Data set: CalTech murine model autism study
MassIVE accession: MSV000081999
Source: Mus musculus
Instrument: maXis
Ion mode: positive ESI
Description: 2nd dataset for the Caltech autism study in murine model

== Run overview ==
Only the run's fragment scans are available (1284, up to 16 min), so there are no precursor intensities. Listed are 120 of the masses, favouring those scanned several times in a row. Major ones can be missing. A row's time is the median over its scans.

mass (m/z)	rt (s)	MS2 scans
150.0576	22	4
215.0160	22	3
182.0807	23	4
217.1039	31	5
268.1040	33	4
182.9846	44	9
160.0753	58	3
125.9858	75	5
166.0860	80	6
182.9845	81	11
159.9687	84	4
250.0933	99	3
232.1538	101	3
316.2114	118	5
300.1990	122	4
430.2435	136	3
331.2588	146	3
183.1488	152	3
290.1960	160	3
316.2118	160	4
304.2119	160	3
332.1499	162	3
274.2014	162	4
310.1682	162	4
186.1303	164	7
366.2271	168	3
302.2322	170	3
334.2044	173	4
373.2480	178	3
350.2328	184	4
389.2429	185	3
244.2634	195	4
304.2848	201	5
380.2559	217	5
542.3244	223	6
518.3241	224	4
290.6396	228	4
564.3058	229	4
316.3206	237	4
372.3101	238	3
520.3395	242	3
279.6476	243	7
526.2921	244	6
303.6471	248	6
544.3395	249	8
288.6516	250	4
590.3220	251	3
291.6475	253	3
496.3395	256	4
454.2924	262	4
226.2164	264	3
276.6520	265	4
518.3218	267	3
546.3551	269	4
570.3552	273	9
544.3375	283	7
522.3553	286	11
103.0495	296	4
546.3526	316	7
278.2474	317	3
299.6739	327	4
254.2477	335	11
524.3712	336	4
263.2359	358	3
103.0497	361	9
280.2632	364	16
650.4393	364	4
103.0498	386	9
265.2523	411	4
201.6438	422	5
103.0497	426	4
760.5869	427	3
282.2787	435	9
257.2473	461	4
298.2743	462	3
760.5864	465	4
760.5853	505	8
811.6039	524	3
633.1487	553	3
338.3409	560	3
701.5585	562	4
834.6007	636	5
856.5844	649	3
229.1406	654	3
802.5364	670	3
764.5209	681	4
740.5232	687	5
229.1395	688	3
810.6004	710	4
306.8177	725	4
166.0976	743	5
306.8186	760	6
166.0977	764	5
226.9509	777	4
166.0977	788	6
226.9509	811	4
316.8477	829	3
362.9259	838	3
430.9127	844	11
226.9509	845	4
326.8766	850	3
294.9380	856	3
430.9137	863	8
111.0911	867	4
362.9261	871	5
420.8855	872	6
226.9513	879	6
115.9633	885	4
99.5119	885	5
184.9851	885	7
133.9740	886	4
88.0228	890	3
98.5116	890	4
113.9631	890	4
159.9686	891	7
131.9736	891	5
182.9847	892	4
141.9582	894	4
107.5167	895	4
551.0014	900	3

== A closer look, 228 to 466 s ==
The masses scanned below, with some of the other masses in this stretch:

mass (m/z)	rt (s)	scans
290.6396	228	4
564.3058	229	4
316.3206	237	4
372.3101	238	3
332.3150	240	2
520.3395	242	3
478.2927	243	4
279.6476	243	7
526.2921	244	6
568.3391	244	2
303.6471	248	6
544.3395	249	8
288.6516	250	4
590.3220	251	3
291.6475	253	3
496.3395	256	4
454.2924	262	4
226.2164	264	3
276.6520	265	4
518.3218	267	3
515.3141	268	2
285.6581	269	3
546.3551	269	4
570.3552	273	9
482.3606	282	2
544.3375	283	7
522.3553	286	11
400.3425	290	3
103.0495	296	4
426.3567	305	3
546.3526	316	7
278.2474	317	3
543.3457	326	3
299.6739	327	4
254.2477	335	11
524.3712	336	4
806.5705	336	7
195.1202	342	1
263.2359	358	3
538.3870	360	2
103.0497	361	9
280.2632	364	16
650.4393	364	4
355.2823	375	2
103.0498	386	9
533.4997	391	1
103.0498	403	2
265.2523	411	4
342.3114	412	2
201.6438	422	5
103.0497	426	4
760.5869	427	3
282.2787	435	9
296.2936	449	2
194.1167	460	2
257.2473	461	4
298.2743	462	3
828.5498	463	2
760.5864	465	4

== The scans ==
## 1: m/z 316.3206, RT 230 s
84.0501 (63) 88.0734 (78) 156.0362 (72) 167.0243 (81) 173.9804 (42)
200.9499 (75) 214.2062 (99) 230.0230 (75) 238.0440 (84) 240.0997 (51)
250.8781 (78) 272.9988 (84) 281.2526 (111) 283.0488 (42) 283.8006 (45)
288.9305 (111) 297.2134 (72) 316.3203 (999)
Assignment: Tentative composition C19H42NO2+. This scan alone may not settle the call.

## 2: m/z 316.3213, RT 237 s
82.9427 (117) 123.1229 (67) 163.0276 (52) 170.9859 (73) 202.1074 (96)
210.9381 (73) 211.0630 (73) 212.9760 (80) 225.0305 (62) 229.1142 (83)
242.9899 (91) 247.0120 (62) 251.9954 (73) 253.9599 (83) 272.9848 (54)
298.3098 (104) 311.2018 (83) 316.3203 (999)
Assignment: Tentative composition C19H42NO2+. This scan alone may not settle the call.

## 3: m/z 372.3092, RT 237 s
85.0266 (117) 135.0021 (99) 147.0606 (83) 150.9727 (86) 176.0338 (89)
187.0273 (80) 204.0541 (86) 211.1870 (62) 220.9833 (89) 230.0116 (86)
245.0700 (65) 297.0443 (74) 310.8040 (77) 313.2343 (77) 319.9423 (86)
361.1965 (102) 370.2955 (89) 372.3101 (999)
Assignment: Tentative composition C21H42NO4+. This scan alone may not settle the call.

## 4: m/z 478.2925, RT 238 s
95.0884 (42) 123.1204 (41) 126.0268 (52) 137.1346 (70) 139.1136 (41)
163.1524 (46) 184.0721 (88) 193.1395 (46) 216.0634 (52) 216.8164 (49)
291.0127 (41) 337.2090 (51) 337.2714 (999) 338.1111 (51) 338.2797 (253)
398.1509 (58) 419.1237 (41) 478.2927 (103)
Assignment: Composition C23H45NO7P+; not identified further. Likely class: Glycerophospholipids.
Peaks: 478.2927 = C23H45NO7P+ (precursor); 338.2797 = C17H41NO3P+ (loss of C6H4O4); 337.2714 = C21H37O3+ (loss of C2H8NO4P); 184.0721 = C5H15NO4P+

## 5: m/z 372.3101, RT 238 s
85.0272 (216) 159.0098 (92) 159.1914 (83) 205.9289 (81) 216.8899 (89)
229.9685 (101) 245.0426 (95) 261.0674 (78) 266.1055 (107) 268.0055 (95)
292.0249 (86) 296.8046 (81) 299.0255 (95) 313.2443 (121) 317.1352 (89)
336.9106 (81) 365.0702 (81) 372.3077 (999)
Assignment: Tentative composition C21H42NO4+.

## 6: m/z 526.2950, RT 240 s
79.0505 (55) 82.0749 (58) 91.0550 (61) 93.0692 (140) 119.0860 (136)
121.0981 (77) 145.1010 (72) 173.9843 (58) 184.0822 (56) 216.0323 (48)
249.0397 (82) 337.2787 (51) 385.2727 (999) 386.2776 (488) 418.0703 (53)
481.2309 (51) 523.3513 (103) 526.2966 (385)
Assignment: Fragments are those of a lysophosphatidylethanolamine. Mass fits LPE 22:6, C27H44NO7P, as [M+H]+. Double-bond position and branching are not determined.
Peaks: 481.2309 = C25H38O7P+ (loss of C2H7N); 385.2727 = C25H37O3+ (loss of C2H8NO4P); 145.1010 = C11H13+; 119.0860 = C9H11+; 93.0692 = C7H9+; 91.0550 = C7H7+

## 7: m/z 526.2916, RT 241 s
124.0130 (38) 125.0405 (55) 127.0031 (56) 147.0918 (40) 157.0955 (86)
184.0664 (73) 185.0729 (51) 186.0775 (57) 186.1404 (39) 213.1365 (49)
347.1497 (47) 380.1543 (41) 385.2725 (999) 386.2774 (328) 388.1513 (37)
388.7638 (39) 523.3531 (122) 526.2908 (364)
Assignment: lysophosphatidylethanolamine; LPE 22:6; C27H44NO7P; [M+H]+. Double-bond position and branching are not determined.
Peaks: 526.2908 = C27H45NO7P+ (precursor); 385.2725 = C25H37O3+ (loss of C2H8NO4P); 127.0031 = C5H3O4+

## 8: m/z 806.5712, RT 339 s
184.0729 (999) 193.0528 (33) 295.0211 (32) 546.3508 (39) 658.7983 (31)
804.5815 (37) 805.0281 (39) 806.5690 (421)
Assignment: Lipid: PC 38:6 (C46H80NO8P, [M+H]+).
Peaks: 806.5690 = C46H81NO8P+ (precursor); 184.0729 = C5H15NO4P+

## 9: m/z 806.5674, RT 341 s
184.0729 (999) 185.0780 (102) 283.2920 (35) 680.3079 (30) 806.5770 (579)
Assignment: Level 3: PC 38:6 | C46H80NO8P | [M+H]+.
Peaks: 184.0729 = C5H15NO4P+

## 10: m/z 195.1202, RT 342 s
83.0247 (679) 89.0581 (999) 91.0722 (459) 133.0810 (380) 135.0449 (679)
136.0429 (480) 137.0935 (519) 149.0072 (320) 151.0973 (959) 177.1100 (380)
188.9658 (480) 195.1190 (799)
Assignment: Tentative composition C11H16NO2+. What was isolated is the M+1 isotope of that ion.

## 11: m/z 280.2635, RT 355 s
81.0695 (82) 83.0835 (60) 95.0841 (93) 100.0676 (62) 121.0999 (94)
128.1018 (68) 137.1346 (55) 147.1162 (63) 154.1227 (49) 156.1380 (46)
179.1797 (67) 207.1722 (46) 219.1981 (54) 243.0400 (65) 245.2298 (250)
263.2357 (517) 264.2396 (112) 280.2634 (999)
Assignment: Composition C18H34NO+; not identified further.
Peaks: 280.2634 = C18H34NO+ (precursor); 263.2357 = C18H31O+ (loss of NH3); 207.1722 = C14H23O+ (loss of C4H11N); 179.1797 = C13H23+ (loss of C5H11NO); 156.1380 = C9H18NO+ (loss of C9H16); 154.1227 = C9H16NO+ (loss of C9H18); 147.1162 = C11H15+; 121.0999 = C9H13+ (loss of C9H21NO); 95.0841 = C7H11+ (loss of C11H23NO); 81.0695 = C6H9+ (loss of C12H25NO)

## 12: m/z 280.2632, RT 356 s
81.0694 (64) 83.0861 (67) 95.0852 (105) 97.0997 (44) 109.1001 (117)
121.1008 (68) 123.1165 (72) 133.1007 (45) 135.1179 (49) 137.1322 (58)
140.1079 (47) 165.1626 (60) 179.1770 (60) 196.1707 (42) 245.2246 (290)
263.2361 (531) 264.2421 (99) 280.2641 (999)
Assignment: Composition C18H34NO+; not identified further.
Peaks: 280.2641 = C18H34NO+ (precursor); 263.2361 = C18H31O+ (loss of NH3); 245.2246 = C18H29+ (loss of H2O + NH3); 165.1626 = C12H21+ (loss of C6H13NO); 137.1322 = C10H17+ (loss of C8H17NO); 133.1007 = C10H13+; 123.1165 = C9H15+ (loss of C9H19NO); 121.1008 = C9H13+ (loss of C9H21NO); 109.1001 = C8H13+ (loss of C10H21NO); 97.0997 = C7H13+ (loss of C11H21NO); 95.0852 = C7H11+ (loss of C11H23NO); 83.0861 = C6H11+ (loss of C12H23NO); 81.0694 = C6H9+ (loss of C12H25NO)

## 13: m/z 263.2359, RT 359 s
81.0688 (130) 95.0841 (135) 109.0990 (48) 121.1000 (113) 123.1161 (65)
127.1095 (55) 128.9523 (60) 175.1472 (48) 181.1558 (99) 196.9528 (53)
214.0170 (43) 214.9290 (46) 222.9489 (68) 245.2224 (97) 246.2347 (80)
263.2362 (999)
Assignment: Composition C18H31O+; not identified further.
Peaks: 263.2362 = C18H31O+ (precursor); 175.1472 = C13H19+ (loss of C5H12O); 123.1161 = C9H15+ (loss of C9H16O); 121.1000 = C9H13+ (loss of C9H18O); 95.0841 = C7H11+ (loss of C11H20O); 81.0688 = C6H9+ (loss of C12H22O)

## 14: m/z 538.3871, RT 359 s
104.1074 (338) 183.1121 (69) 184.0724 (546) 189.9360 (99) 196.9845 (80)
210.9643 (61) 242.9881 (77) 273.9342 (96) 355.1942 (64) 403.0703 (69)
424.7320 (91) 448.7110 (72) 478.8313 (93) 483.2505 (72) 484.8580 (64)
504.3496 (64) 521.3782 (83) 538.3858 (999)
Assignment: lysophosphatidylcholine; LPC 19:0; C27H56NO7P; [M+H]+. Branching and the place of the chain on the backbone are not determined.
Peaks: 538.3858 = C27H57NO7P+ (precursor); 196.9845 = C4H6O7P+; 184.0724 = C5H15NO4P+; 183.1121 = C7H20O3P+; 104.1074 = C5H14NO+

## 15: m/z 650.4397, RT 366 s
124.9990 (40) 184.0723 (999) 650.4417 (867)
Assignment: Composition C33H65NO9P+; not identified further. Likely class: Glycerophospholipids.
Peaks: 650.4417 = C33H65NO9P+ (precursor); 184.0723 = C5H15NO4P+; 124.9990 = C2H6O4P+

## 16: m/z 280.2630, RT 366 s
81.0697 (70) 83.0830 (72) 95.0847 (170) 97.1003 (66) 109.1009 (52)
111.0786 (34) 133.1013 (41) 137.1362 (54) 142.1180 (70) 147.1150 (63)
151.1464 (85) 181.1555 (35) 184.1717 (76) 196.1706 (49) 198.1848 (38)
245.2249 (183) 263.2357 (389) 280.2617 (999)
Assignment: Composition C18H34NO+; not identified further.
Peaks: 280.2617 = C18H34NO+ (precursor); 263.2357 = C18H31O+ (loss of NH3); 245.2249 = C18H29+ (loss of H2O + NH3); 198.1848 = C12H24NO+ (loss of C6H10); 151.1464 = C11H19+ (loss of C7H15NO); 147.1150 = C11H15+; 133.1013 = C10H13+; 111.0786 = C7H11O+ (loss of C11H23N); 109.1009 = C8H13+ (loss of C10H21NO); 97.1003 = C7H13+ (loss of C11H21NO); 95.0847 = C7H11+ (loss of C11H23NO); 81.0697 = C6H9+ (loss of C12H25NO)

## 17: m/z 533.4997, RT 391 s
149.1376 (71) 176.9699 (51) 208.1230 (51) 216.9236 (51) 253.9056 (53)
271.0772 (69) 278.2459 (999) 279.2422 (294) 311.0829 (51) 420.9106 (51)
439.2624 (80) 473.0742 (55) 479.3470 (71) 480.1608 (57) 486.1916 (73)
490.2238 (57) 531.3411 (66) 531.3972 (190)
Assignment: Candidate ion formulas, none certain: C34H65N2O2+ 0.09. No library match.

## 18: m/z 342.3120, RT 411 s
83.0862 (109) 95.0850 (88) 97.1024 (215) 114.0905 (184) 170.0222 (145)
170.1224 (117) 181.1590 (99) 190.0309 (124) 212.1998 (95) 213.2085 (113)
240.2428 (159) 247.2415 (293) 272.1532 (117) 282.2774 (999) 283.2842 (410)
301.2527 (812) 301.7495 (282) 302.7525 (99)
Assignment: Fragments with one fitting formula: 95.0850 C7H11+, 83.0862 C6H11+. No confident formula. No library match.

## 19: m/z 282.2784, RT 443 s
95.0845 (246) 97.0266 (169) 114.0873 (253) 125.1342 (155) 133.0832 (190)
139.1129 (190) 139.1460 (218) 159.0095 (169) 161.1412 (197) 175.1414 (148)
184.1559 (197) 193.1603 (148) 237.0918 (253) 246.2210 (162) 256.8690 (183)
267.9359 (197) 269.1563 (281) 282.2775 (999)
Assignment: Tentative composition C18H36NO+. Much of the strong signal is not assigned to this ion.

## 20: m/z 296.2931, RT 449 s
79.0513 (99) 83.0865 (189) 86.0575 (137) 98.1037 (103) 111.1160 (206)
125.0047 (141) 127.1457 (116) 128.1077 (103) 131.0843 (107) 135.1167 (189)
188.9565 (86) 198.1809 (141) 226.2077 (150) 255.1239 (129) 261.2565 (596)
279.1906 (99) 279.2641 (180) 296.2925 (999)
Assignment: Composition C19H38NO+; not identified further. This scan alone may not settle the call.

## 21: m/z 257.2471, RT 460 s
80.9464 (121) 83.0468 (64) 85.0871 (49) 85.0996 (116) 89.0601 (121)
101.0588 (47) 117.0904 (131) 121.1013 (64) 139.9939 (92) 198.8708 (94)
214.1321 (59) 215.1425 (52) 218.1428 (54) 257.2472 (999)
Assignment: Ion C16H33O2+, likely [M+H]+ of C16H32O2; structure open.

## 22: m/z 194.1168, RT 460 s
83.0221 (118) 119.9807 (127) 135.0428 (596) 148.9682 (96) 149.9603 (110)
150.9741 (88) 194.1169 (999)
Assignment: Tentative composition C11H16NO2+.
Peaks: 194.1169 = C11H16NO2+ (precursor); 135.0428 = C8H7O2+ (loss of C3H9N)

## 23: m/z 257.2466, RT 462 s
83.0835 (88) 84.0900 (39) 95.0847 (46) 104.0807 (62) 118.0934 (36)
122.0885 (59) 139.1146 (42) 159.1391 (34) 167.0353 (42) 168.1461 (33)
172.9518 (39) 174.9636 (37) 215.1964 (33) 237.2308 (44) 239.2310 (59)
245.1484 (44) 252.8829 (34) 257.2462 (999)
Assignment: Ion C16H33O2+, likely [M+H]+ of C16H32O2; structure open.

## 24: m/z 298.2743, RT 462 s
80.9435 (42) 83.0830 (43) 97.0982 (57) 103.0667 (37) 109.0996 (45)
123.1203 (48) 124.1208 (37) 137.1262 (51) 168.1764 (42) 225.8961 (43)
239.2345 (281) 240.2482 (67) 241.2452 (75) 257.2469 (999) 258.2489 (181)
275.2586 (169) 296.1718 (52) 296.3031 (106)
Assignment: Composition C18H36NO2+; not identified further. This scan alone may not settle the call.
Peaks: 257.2469 = C16H33O2+ (loss of C2H3N); 239.2345 = C16H31O+ (loss of C2H5NO); 109.0996 = C8H13+ (loss of C10H23NO2)

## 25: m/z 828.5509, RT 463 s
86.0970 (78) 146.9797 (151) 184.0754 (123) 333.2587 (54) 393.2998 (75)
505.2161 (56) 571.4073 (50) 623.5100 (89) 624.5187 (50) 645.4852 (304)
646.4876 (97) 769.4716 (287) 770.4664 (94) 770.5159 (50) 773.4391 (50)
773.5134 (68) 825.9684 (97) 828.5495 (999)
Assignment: Ion C46H80NNaO8P+, likely [M+Na]+ of C46H80NO8P; structure open. Likely class: Glycerophospholipids.
Peaks: 828.5495 = C46H80NNaO8P+ (precursor); 773.5134 = C45H74O8P+; 770.4664 = C42H70NNaO8P+ (loss of C4H10); 769.4716 = C43H71NaO8P+ (loss of C3H9N); 393.2998 = C24H41O4+; 333.2587 = C25H33+; 184.0754 = C12H10NO+; 86.0970 = C5H12N+

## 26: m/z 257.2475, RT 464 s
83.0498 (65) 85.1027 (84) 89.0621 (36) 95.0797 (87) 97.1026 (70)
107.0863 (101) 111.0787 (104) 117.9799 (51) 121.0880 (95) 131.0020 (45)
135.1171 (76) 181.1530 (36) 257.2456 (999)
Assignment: Ion C16H33O2+, likely [M+H]+ of C16H32O2; structure open.

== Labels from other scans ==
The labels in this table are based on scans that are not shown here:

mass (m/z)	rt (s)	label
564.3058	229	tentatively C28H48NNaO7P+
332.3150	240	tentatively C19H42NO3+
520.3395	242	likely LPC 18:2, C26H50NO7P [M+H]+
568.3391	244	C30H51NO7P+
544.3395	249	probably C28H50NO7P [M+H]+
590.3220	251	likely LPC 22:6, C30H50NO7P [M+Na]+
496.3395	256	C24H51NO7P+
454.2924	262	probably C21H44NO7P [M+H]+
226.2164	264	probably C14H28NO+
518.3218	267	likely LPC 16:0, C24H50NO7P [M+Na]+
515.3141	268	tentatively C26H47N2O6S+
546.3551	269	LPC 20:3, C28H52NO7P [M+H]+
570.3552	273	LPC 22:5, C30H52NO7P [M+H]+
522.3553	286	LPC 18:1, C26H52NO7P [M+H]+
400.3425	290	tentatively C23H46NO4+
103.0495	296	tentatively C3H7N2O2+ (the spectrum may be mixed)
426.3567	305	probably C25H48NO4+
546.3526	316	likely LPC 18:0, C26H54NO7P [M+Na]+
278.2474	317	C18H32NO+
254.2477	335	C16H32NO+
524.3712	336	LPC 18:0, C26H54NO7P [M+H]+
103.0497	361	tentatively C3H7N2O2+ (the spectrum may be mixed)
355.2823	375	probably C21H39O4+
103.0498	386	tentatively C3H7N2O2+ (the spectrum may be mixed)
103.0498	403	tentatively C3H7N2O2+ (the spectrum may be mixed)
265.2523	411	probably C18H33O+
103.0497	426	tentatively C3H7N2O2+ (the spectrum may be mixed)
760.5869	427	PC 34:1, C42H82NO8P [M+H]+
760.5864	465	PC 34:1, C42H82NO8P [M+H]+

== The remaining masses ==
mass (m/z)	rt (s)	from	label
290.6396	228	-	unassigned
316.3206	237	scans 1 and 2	tentatively C19H42NO2+
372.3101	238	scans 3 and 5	tentatively C21H42NO4+
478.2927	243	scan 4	C23H45NO7P+
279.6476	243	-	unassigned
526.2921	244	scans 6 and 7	LPE 22:6, C27H44NO7P [M+H]+
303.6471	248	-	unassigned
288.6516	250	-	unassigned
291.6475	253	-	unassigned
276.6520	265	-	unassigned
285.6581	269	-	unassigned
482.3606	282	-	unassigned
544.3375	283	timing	probably [M+Na]+ of the molecule that gives 522.3553 (LPC 18:1)
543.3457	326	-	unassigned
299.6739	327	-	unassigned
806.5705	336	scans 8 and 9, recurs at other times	PC 38:6, C46H80NO8P [M+H]+ (perhaps background, or a peak's tail)
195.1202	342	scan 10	perhaps an isotope peak of C11H16NO2+
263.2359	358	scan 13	C18H31O+
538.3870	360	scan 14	LPC 19:0, C27H56NO7P [M+H]+
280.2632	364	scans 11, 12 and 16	C18H34NO+
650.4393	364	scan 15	C33H65NO9P+
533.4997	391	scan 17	unassigned
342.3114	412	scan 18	unassigned
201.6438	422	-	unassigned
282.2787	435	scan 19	tentatively C18H36NO+ (the spectrum may be mixed)
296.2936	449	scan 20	probably C19H38NO+
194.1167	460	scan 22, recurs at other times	tentatively C11H16NO2+ (perhaps background, or a peak's tail)
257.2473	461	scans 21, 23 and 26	probably C16H32O2 [M+H]+
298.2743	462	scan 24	probably C18H36NO2+
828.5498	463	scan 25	probably C46H80NO8P [M+Na]+

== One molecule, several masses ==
- At 286 s, 2 masses probably come from one molecule, LPC 18:1 (C26H52NO7P): 522.3553 [M+H]+ and 544.3375 [M+Na]+.